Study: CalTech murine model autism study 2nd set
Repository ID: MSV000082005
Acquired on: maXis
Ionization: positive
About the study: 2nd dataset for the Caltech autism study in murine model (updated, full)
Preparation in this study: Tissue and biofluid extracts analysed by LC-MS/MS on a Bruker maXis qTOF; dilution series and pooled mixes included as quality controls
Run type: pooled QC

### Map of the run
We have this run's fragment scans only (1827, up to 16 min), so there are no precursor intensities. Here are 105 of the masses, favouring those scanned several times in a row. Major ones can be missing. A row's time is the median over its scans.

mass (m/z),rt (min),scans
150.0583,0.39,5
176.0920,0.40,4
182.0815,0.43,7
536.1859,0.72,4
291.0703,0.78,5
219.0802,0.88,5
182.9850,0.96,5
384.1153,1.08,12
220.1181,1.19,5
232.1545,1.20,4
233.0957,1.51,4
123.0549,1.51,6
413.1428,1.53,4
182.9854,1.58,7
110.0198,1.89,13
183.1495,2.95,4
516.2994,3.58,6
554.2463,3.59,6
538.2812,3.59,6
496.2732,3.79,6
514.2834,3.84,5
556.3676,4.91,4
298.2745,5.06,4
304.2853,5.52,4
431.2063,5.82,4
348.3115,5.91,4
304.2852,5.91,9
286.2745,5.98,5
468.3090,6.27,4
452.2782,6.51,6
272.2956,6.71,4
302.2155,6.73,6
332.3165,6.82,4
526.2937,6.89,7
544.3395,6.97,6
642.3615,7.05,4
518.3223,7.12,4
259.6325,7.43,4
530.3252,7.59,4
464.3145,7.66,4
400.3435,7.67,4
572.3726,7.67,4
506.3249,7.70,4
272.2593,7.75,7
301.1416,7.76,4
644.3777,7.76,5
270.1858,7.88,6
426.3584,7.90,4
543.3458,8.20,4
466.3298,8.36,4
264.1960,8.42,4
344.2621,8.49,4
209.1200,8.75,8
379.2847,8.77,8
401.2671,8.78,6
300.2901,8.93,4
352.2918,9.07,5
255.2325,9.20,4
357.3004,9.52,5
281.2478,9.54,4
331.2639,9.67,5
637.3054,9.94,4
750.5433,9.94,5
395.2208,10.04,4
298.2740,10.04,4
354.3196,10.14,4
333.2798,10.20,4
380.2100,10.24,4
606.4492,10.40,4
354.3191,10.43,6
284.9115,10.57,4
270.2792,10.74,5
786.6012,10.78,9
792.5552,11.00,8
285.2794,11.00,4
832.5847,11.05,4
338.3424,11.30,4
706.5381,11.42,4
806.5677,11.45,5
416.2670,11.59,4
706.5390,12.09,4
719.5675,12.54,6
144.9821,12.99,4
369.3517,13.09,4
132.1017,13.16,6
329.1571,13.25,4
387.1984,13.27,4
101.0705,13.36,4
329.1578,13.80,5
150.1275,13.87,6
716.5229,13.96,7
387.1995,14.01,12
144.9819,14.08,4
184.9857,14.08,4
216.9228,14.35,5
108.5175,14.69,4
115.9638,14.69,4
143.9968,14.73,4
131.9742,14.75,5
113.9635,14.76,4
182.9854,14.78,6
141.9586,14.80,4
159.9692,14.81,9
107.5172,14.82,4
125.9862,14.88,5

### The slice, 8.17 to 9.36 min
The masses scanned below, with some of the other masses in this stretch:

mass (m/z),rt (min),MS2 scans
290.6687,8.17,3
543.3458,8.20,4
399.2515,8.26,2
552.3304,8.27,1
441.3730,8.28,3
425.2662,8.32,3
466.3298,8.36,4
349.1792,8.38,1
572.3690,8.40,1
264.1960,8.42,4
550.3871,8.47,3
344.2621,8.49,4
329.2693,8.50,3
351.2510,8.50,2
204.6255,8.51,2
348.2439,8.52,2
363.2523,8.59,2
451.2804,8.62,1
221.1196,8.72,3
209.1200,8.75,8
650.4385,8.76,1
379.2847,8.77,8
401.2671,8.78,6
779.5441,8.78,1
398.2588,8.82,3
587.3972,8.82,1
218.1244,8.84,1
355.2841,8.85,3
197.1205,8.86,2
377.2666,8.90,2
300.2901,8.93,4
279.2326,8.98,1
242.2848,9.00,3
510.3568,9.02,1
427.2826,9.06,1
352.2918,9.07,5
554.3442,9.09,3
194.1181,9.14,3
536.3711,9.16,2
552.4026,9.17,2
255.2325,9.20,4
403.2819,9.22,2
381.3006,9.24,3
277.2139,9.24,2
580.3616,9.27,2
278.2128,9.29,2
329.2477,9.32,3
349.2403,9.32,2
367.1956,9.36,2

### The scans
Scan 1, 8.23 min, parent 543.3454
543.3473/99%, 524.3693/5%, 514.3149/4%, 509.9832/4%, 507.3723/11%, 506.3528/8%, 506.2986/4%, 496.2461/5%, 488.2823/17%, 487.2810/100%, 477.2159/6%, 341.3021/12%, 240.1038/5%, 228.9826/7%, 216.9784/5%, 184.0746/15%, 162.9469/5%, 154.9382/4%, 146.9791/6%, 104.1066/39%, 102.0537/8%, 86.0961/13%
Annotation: Precursor loses C4H8 to 487.2810. Small ions: 104.1066 C5H14NO+, 86.0961 C5H12N+. Commonly read as 104.1066 (choline), though other structures fit.

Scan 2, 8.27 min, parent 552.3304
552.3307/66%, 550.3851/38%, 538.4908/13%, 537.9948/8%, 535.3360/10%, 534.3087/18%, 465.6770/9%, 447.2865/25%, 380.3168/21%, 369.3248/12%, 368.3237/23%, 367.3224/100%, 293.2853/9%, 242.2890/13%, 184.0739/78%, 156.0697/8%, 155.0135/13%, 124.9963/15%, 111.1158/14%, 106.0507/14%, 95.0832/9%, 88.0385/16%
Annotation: C26H51NO9P+; most likely C26H50NO9P as [M+H]+. No structure assigned. Estimated probability 0.93.
Fragment ions: 88.0385: C3H6NO2+; 106.0507: C3H8NO3+; 184.0739: C5H15NO4P+; 293.2853: C20H37O+; 367.3224: C23H43O3+; 380.3168: C23H42NO3+; 447.2865: C23H44O6P+; 552.3307: C26H51NO9P+ precursor

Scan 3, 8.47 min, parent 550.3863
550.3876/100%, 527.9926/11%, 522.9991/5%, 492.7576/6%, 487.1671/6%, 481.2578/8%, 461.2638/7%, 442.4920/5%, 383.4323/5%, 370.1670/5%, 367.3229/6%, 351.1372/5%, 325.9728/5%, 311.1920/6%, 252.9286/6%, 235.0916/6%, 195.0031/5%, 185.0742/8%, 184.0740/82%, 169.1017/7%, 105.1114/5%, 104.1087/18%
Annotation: Tentatively the lipid LPC 20:1 (C28H56NO7P, [M+H]+). Estimated probability 0.64.
Fragment ions: 169.1017: C13H13+; 184.0740: C5H15NO4P+; 550.3876: C28H57NO7P+ precursor

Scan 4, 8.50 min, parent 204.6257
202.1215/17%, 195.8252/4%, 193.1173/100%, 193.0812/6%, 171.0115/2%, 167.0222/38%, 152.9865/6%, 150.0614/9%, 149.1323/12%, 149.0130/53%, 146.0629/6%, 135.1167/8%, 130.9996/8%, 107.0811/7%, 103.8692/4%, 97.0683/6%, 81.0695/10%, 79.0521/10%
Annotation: No annotation.

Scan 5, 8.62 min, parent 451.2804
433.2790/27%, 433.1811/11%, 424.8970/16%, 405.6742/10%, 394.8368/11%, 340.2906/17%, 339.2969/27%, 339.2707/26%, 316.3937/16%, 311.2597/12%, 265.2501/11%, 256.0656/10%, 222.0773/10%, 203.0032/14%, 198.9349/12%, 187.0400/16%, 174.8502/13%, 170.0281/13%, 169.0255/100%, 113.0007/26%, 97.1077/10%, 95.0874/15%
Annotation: Ion formula probably C22H44O7P+. This scan alone may not settle the call.

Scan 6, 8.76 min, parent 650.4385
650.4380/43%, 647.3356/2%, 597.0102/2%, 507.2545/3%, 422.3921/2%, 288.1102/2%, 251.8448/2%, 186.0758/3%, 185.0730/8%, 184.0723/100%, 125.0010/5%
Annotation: Ion formula C33H65NO9P+; adduct and structure open. Estimated probability 1.00. Class: Glycerophospholipids.

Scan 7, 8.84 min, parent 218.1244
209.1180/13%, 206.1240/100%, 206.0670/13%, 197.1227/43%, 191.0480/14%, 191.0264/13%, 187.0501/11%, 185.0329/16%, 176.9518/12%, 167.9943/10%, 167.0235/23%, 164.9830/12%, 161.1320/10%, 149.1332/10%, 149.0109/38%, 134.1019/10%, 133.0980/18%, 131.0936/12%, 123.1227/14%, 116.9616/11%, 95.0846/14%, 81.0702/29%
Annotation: No annotation.

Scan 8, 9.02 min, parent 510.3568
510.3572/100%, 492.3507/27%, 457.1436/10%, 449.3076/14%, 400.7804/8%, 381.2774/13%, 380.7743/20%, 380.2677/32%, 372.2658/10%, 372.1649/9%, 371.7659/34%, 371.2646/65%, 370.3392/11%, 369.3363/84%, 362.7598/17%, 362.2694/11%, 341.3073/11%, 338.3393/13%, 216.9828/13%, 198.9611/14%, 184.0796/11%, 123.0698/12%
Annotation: Level 3: LPE 20:0 | C25H52NO7P | [M+H]+.
Fragment ions: 341.3073: C24H39N+•; 362.2694: C22H36NO3+; 369.3363: C23H45O3+; 381.2774: C19H42O5P+; 510.3572: C25H53NO7P+ precursor

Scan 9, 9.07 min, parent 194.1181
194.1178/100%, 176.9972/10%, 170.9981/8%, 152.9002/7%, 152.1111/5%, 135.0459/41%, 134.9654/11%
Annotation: Ion formula probably C11H16NO2+. This scan alone may not settle the call.

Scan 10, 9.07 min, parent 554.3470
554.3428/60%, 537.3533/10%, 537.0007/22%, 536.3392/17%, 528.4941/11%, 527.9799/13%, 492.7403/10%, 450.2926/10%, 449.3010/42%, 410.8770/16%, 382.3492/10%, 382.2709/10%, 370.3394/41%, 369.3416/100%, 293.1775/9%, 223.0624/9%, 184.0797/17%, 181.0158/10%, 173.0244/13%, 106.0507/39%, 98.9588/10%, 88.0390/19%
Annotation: Ion formula probably C26H53NO9P+.

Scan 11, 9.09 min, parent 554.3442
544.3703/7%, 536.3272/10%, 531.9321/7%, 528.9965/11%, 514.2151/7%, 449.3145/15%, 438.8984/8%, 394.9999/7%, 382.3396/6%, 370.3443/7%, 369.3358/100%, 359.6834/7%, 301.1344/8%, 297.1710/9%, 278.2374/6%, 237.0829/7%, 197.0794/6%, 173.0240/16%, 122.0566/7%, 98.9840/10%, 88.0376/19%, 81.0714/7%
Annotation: Tentatively the lipid LPS 20:0 (C26H52NO9P, [M+H]+). Estimated probability 0.51.
Fragment ions: 98.9840: H4O4P+; 297.1710: C16H25O5+; 369.3358: C23H45O3+; 449.3145: C26H43NO5+•

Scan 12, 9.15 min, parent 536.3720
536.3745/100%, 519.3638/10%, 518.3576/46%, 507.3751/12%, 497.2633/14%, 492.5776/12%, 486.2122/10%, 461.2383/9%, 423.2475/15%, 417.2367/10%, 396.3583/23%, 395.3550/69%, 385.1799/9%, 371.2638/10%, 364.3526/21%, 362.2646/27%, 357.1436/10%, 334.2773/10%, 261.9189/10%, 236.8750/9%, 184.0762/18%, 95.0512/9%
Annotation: Ion formula probably C27H55NO7P+.

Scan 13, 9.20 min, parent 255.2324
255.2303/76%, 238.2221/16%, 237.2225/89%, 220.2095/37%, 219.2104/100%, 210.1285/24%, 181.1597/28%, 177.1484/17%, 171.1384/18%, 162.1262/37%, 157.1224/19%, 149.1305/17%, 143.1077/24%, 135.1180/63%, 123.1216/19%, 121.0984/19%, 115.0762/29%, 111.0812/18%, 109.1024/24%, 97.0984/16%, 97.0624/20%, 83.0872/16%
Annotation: Ion formula C16H31O2+; adduct and structure open.

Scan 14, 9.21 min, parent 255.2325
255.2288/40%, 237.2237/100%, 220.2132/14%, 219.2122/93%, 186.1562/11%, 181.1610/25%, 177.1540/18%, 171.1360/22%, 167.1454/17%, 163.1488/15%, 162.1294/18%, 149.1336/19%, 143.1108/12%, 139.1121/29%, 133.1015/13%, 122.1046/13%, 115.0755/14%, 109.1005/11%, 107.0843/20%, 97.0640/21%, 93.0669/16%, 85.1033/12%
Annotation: Ion formula C16H31O2+; adduct and structure open. This scan alone may not settle the call.

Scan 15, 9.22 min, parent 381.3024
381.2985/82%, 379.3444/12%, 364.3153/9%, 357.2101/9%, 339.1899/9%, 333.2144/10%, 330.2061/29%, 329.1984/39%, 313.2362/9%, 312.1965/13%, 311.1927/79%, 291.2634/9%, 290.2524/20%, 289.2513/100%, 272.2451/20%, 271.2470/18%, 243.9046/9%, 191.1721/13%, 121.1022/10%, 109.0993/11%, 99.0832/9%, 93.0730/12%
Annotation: Ion formula probably C23H41O4+. This scan alone may not settle the call. Some main peaks are unassigned, so the spectrum may be mixed.

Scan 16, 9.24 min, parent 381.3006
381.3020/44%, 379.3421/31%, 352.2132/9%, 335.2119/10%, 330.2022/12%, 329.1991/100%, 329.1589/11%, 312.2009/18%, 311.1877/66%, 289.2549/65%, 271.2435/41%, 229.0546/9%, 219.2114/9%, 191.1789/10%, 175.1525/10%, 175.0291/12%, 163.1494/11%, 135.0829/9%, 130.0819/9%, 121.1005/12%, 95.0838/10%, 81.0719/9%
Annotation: Ion formula probably C23H41O4+. Some main peaks are unassigned, so the spectrum may be mixed.

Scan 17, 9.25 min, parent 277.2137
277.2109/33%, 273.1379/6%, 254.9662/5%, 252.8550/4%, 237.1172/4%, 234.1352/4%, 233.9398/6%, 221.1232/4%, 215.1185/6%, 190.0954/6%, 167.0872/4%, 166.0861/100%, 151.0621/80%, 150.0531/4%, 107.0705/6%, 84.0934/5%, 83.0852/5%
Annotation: Ion formula C16H30NaO2+; adduct and structure open. Another ion of the same compound would help confirm this. Some main peaks are unassigned, so the spectrum may be mixed.

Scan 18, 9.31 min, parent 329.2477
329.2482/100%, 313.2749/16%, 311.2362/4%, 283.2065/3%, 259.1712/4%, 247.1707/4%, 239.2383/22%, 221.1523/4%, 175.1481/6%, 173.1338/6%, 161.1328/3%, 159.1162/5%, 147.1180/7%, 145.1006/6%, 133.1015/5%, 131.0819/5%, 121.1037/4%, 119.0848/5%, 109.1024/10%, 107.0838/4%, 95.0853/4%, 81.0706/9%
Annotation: Ion formula C22H33O2+; adduct and structure open.

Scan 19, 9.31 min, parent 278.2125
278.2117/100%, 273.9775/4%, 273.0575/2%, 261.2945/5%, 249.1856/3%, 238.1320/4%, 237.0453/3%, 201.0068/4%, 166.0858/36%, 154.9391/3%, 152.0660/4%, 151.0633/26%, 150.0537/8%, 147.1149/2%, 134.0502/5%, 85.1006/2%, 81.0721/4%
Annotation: Tentatively 2-Ethylhexyl 4-(dimethylamino)benzoate, CCCCC(CC)COC(=O)c1ccc(N(C)C)cc1 or a related isomer (C17H27NO2, [M+H]+). Estimated probability 0.60. Class: Benzene and substituted derivatives. This scan alone may not settle the call.
Possible structures for C17H27NO2 [M+H]+ (probability): 2-Ethylhexyl 4-(dimethylamino)benzoate, CCCCC(CC)COC(=O)c1ccc(N(C)C)cc1, p=0.35; Terbucarb, CNC(=O)Oc1c(C(C)(C)C)cc(C)cc1C(C)(C)C, p=0.12; something else, p=0.53
Fragment ions: 85.1006: C6H13+; 151.0633: C8H9NO2+•; 166.0858: C9H12NO2+; 249.1856: C16H25O2+; 278.2117: C17H28NO2+ precursor

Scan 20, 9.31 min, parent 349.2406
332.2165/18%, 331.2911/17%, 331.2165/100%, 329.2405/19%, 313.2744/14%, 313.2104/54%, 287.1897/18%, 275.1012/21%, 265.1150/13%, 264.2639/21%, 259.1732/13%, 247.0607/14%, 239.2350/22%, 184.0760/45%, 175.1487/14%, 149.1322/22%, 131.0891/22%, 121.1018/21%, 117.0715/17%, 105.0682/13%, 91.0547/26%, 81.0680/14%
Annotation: Small ions: 149.1322 C11H17+, 121.1018 C9H13+, 91.0547 C7H7+. Commonly read as 91.0547 (benzyl or tropylium), though other structures fit.

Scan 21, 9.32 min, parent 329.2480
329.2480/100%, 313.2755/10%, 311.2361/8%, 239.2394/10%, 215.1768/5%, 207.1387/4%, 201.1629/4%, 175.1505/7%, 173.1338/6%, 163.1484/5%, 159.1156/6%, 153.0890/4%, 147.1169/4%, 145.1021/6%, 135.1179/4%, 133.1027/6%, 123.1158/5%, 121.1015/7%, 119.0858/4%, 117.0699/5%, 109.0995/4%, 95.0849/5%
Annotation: Ion formula C22H33O2+; adduct and structure open. This scan alone may not settle the call.

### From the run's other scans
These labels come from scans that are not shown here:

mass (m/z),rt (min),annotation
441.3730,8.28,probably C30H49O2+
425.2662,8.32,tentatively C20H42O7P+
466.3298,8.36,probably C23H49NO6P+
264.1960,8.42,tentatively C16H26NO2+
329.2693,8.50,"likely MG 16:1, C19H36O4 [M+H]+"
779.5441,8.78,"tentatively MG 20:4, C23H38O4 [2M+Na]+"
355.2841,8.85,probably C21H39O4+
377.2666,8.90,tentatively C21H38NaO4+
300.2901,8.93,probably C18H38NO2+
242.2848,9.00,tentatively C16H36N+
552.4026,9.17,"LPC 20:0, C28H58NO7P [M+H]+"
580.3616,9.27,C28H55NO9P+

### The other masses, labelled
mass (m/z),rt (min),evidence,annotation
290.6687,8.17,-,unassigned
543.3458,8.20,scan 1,unassigned
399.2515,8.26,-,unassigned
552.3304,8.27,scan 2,probably C26H50NO9P [M+H]+
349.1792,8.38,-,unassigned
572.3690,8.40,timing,probably [M+Na]+ of the molecule that gives 550.3871 (tentatively LPC 20:1)
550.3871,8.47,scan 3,"tentatively LPC 20:1, C28H56NO7P [M+H]+"
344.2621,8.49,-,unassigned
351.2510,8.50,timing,probably [M+Na]+ of the molecule that gives 329.2693 (likely MG 16:1)
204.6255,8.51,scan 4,unassigned
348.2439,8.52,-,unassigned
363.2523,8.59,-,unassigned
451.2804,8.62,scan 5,tentatively C22H44O7P+
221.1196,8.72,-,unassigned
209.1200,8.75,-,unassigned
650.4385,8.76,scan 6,C33H65NO9P+
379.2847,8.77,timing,probably [M+H]+ of the molecule that gives 779.5441 (tentatively MG 20:4)
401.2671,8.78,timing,probably [M+Na]+ of the molecule that gives 779.5441 (tentatively MG 20:4)
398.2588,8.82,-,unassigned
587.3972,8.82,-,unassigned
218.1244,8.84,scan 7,unassigned
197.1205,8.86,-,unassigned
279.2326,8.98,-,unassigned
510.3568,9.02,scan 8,"LPE 20:0, C25H52NO7P [M+H]+"
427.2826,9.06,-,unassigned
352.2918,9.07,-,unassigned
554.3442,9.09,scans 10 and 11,"tentatively LPS 20:0, C26H52NO9P [M+H]+"
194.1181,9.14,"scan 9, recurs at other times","tentatively C11H16NO2+ (perhaps background, or a peak's tail)"
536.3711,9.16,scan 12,tentatively C27H55NO7P+
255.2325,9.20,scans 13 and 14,probably C16H31O2+
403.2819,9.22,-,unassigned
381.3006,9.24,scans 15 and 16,tentatively C23H41O4+ (the spectrum may be mixed)
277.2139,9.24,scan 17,probably C16H30NaO2+ (the spectrum may be mixed)
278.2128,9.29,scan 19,"tentatively 2-Ethylhexyl 4-(dimethylamino)benzoate or an isomer, C17H27NO2 [M+H]+"
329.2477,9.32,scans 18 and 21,probably C22H33O2+
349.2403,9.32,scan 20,unassigned
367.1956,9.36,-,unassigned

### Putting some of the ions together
- At 8.47 min, 2 masses probably come from one molecule, tentatively LPC 20:1 (C28H56NO7P): 550.3871 [M+H]+ and 572.3690 [M+Na]+.
- At 8.50 min, 2 masses probably come from one molecule, likely MG 16:1 (C19H36O4): 329.2693 [M+H]+ and 351.2510 [M+Na]+.
- At 8.78 min, 3 masses probably come from one molecule, tentatively MG 20:4 (C23H38O4): 779.5441 [2M+Na]+, 379.2847 [M+H]+ and 401.2671 [M+Na]+.